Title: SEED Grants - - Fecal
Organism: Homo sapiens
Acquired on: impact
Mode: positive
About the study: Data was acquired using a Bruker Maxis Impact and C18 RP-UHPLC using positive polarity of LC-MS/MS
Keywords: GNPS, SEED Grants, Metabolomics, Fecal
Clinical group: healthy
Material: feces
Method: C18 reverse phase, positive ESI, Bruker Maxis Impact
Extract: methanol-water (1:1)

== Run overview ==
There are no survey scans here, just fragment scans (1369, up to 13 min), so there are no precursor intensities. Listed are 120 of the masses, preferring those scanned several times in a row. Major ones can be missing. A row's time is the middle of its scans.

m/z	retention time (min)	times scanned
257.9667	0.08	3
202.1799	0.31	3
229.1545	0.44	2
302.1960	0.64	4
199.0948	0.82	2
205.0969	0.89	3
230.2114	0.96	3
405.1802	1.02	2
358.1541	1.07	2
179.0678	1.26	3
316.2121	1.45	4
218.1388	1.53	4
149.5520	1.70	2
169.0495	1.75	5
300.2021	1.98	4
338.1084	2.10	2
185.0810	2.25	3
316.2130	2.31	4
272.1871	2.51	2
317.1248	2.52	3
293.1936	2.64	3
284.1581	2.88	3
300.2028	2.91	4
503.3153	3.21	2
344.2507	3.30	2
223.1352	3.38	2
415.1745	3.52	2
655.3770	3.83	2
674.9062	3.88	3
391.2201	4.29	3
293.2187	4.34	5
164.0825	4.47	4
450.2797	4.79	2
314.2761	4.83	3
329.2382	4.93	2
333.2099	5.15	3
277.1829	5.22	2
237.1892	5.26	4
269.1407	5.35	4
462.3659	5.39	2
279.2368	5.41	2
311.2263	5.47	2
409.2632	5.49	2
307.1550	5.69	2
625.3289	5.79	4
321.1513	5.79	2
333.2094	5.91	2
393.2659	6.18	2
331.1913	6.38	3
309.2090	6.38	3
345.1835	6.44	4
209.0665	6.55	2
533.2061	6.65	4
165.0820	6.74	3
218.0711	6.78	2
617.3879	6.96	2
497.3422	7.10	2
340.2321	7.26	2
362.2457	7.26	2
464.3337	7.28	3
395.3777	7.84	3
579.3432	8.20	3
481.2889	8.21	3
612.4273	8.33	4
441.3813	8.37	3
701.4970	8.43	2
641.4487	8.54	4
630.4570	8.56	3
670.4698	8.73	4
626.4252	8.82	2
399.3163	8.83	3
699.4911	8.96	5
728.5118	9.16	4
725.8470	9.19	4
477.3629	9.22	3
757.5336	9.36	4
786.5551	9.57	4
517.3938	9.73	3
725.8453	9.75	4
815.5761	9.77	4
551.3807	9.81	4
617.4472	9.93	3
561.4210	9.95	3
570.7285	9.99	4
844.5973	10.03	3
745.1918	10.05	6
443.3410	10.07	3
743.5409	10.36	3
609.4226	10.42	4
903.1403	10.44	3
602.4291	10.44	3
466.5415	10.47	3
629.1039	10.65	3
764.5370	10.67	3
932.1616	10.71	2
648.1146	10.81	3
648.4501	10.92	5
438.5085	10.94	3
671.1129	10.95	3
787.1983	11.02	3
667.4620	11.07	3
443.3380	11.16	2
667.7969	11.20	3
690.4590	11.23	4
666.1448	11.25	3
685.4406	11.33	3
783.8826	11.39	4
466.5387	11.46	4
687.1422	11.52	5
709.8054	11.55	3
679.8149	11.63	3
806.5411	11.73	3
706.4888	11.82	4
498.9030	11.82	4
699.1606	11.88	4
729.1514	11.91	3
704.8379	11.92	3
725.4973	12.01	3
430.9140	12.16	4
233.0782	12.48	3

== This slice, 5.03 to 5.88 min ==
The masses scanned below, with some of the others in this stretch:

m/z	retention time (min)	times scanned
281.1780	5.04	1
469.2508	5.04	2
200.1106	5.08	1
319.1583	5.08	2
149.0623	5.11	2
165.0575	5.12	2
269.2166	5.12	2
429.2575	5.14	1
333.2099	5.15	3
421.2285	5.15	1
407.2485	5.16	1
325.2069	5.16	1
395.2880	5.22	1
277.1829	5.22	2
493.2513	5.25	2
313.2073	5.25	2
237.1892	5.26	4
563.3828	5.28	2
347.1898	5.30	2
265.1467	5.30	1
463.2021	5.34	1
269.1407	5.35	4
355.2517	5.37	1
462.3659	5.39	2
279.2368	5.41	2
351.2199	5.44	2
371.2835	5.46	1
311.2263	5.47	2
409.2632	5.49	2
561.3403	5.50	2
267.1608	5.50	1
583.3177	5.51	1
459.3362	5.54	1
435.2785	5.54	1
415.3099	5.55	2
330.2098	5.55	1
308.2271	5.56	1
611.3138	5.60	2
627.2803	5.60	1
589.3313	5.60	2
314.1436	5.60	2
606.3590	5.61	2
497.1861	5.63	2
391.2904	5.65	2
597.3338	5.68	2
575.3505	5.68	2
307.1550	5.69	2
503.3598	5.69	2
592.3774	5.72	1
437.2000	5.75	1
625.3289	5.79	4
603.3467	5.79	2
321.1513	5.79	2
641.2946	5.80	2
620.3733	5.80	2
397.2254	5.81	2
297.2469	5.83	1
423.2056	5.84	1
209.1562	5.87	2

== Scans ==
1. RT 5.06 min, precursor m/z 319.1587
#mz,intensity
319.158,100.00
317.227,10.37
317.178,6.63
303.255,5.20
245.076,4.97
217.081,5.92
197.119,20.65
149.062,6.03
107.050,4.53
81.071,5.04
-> Low-mass fragments fit 81.071 C6H9+.

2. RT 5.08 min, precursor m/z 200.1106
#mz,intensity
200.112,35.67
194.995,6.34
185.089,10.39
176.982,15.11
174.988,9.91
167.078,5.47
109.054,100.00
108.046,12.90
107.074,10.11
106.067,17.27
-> Ranked ion formulas (unconfirmed): C10H18NOS+ 0.80.

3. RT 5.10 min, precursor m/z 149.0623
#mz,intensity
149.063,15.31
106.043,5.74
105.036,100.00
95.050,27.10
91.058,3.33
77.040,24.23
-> Ranked ion formulas (unconfirmed): C6H13O2S+ 0.41.

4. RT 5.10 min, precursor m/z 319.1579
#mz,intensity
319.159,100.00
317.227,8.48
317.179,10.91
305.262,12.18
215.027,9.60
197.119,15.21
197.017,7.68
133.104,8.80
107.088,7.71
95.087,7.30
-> Low-mass fragments fit 95.087 C7H11+.

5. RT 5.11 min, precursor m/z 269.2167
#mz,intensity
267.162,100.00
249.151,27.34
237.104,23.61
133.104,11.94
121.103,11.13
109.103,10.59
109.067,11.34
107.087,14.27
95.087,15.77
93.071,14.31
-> Unknown.

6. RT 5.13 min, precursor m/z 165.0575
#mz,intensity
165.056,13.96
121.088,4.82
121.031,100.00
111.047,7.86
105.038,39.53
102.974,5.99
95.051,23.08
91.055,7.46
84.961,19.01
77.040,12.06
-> Ranked ion formulas (unconfirmed): C6H13O3S+ 0.23.

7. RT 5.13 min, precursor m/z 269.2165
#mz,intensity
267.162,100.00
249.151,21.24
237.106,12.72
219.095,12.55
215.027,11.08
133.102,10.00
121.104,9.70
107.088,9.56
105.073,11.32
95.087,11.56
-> Not annotated.

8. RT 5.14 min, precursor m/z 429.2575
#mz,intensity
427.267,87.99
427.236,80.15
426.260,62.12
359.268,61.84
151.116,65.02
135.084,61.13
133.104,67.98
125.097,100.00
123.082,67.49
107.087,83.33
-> Tentative composition C24H38NaO5+. This ion alone may not settle the call.

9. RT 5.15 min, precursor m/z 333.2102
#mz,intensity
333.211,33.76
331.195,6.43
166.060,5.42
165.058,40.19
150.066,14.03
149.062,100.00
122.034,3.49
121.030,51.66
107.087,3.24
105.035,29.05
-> Ranked ion formulas (unconfirmed): C17H33O4S+ 0.31.

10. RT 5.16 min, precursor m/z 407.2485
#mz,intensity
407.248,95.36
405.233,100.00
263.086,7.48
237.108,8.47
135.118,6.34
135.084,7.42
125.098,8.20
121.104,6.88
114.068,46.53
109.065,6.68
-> Low-mass fragments fit 135.118 C10H15+, 125.098 C8H13O+.

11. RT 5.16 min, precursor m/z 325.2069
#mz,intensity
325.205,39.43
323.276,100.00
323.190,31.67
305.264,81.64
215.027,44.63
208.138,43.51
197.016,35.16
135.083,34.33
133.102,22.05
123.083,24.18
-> No annotation.

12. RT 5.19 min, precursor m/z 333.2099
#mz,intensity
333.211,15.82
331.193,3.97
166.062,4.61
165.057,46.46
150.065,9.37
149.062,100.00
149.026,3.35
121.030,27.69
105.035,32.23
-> Ranked ion formulas (unconfirmed): C17H33O4S+ 0.30.

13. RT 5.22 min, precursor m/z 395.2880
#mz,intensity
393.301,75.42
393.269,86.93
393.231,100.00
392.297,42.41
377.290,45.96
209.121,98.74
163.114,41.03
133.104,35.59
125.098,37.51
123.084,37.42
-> Low-mass fragments fit 125.098 C8H13O+.

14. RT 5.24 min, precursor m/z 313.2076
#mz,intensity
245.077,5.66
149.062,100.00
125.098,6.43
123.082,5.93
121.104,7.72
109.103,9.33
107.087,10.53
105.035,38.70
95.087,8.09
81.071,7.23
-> Low-mass fragments fit 125.098 C8H13O+, 107.087 C8H11+, 95.087 C7H11+, 81.071 C6H9+.

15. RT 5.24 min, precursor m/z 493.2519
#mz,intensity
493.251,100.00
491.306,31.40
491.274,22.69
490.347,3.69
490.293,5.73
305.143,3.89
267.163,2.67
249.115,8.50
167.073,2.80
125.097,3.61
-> No confident match or formula.

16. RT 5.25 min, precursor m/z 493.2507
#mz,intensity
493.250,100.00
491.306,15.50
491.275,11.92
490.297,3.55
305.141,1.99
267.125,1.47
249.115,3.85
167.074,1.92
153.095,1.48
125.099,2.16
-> No annotation.

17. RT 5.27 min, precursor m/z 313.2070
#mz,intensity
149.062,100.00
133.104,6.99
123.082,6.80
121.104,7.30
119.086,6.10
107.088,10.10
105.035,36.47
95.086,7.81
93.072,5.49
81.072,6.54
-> Low-mass fragments fit 95.086 C7H11+, 93.072 C7H9+, 81.072 C6H9+.

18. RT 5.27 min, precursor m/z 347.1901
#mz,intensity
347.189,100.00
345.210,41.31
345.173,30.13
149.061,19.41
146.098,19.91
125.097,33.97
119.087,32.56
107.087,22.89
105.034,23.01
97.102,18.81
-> Tentative composition C20H27O5+. A better scan would help confirm this.

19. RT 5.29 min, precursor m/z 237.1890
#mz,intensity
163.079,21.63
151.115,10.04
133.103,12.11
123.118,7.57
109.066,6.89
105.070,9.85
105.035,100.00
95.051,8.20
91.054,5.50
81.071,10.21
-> Low-mass fragments fit 123.118 C9H15+, 95.051 C6H7O+, 81.071 C6H9+.

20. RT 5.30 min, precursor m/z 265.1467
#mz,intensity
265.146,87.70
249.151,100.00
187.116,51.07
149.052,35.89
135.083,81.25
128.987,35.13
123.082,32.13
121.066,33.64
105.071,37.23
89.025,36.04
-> Tentative composition C15H21O4+. A better scan would help confirm this. Some main peaks are unassigned, so the spectrum may be mixed.

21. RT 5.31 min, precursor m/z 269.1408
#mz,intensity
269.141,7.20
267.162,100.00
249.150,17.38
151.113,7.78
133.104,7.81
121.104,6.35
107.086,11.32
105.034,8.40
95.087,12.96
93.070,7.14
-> Precursor loses C6H10O5 to 107.086. Low-mass fragments fit 107.086 C8H11+, 95.087 C7H11+.

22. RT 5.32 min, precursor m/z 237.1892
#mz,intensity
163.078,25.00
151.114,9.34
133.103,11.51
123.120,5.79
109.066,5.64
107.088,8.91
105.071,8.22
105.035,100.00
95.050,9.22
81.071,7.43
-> Low-mass fragments fit 151.114 C10H15O+.

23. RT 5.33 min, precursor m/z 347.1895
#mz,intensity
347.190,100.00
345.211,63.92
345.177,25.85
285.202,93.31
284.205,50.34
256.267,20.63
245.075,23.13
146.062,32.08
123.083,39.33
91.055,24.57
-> Tentative composition C20H27O5+. A better scan would help confirm this. Some main peaks are unassigned, so the spectrum may be mixed.

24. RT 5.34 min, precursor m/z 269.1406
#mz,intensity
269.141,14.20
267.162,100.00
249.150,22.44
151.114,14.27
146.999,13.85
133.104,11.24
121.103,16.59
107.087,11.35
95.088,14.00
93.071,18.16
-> Tentative composition C14H21O5+. A better scan would help confirm this. Some main peaks are unassigned, so the spectrum may be mixed.

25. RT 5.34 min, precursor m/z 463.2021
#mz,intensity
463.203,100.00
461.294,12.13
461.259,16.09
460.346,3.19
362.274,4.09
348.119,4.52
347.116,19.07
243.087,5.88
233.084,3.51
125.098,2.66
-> Low-mass fragments fit 125.098 C8H13O+.

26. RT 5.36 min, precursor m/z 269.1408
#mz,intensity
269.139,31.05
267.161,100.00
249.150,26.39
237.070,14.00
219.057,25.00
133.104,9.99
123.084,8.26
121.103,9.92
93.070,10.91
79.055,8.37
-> Tentative composition C14H21O5+. A better scan would help confirm this. Some main peaks are unassigned, so the spectrum may be mixed.

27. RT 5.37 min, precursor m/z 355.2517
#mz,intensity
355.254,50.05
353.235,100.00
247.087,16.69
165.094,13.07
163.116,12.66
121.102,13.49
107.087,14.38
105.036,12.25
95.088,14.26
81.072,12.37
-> Low-mass fragments fit 107.087 C8H11+.

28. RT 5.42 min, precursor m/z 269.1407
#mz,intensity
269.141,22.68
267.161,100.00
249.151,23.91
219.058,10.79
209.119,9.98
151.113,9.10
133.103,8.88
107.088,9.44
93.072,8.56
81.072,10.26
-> Tentative composition C14H21O5+. A better scan would help confirm this. Some main peaks are unassigned, so the spectrum may be mixed.

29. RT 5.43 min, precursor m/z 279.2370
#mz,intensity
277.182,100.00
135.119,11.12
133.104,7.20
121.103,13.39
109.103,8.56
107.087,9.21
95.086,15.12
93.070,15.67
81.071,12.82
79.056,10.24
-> Low-mass fragments fit 79.056 C6H7+.

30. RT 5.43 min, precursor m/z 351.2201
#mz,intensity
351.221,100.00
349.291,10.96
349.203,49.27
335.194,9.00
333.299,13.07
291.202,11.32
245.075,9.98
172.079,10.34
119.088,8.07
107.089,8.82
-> Tentative composition C20H31O5+. A better scan would help confirm this.

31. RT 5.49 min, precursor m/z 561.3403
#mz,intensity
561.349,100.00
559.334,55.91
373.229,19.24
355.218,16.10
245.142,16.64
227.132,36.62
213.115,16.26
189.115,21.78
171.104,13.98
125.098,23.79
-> No annotation.

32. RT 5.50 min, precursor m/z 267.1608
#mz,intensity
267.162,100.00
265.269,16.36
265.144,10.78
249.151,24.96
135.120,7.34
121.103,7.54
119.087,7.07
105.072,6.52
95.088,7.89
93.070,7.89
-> Composition C15H23O4+; not identified further. Confidence 0.91.
Structure candidates for C15H22O4 [M+H]+, most likely first: CC1=COC2OC3(C)CCC4C(C)CCC1C24OO3 (0.14); none of these (0.86)
Assigned peaks: 93.070 = C7H9+; 95.088 = C7H11+; 105.072 = C8H9+; 119.087 = C9H11+; 121.103 = C9H13+; 249.151 = C15H21O3+; 267.162 = C15H23O4+ precursor

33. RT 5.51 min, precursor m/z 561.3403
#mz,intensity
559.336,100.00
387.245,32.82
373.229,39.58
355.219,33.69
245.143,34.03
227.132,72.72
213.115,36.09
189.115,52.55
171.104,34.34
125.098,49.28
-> Level 4: C31H41FN8O | [M+H]+.
Assigned peaks: 125.098 = C8H13O+; 171.104 = C7H12FN4+; 245.143 = C15H18FN2+

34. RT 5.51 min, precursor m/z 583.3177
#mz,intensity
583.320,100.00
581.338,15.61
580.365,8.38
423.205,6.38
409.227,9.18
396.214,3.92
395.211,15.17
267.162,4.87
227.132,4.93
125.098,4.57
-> Elutes with scan 33, and the two masses fit one molecule, C31H41FN8O, as [M+H]+ there and [M+Na]+ here. Going by this scan only: Unassigned.

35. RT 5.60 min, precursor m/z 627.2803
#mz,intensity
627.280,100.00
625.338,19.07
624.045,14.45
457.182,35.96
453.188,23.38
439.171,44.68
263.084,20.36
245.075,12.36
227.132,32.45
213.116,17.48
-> Unknown.

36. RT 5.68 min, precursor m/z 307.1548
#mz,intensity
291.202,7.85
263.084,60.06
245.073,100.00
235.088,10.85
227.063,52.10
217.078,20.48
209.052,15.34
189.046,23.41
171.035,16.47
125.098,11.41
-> Tentative composition C15H24NaO5+. The call may need more than this one scan. Some main peaks are unassigned, so the spectrum may be mixed.

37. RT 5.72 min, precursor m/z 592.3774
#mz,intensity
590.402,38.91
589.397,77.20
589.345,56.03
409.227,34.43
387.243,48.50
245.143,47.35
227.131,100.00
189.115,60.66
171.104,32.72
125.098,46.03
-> Not annotated.

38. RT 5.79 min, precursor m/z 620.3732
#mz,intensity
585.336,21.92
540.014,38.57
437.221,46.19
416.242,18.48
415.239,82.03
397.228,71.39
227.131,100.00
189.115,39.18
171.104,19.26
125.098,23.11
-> Composition C30H54NO12+; not identified further. Confidence 0.93.
Assigned peaks: 125.098 = C8H13O+

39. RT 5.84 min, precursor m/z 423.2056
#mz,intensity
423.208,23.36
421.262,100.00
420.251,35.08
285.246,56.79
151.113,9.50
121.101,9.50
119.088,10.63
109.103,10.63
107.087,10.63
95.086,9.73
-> Low-mass fragments fit 109.103 C8H13+, 107.087 C8H11+.

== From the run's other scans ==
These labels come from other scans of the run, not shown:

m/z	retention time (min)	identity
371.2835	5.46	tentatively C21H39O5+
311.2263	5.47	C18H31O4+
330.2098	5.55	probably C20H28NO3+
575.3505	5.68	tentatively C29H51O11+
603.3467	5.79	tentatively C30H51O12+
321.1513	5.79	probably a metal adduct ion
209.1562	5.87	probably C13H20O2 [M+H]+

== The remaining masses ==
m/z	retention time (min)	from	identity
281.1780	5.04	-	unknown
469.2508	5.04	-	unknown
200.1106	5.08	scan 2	unknown
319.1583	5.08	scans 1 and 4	unknown
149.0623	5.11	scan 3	unknown
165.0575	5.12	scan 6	unknown
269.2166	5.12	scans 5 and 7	unknown
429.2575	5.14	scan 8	tentatively C24H38NaO5+
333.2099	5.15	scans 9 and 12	unknown
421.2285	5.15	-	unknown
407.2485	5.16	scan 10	unknown
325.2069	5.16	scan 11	unknown
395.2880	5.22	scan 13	unknown
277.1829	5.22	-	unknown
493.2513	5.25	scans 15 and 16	unknown
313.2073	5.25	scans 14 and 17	unknown
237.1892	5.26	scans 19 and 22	unknown
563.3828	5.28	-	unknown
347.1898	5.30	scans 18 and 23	tentatively C20H27O5+
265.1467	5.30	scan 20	tentatively C15H21O4+ (the spectrum may be mixed)
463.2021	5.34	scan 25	unknown
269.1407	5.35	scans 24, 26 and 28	tentatively C14H21O5+ (the spectrum may be mixed)
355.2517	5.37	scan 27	unknown
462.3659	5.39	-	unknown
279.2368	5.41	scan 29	unknown
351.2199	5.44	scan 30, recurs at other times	tentatively C20H31O5+ (perhaps background, or a peak's tail)
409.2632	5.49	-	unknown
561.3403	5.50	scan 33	probably C31H41FN8O [M+H]+
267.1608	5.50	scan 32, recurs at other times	C15H23O4+ (perhaps background, or a peak's tail)
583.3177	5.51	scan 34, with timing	probably [M+Na]+ of the molecule that gives 561.3403 (C31H41FN8O)
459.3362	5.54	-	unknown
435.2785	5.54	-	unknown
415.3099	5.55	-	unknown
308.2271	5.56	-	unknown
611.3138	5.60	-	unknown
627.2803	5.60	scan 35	unknown
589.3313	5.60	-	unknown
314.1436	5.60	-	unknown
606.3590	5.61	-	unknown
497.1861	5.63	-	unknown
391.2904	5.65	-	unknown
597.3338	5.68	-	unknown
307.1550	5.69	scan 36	tentatively C15H24NaO5+ (the spectrum may be mixed)
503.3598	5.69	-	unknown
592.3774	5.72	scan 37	unknown
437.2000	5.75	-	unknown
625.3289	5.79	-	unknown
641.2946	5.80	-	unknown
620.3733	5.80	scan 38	C30H54NO12+
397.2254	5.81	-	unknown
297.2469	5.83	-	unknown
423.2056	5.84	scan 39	unknown

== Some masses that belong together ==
- At 5.50 min, 2 masses probably come from one molecule, C31H41FN8O: 561.3403 [M+H]+ and 583.3177 [M+Na]+.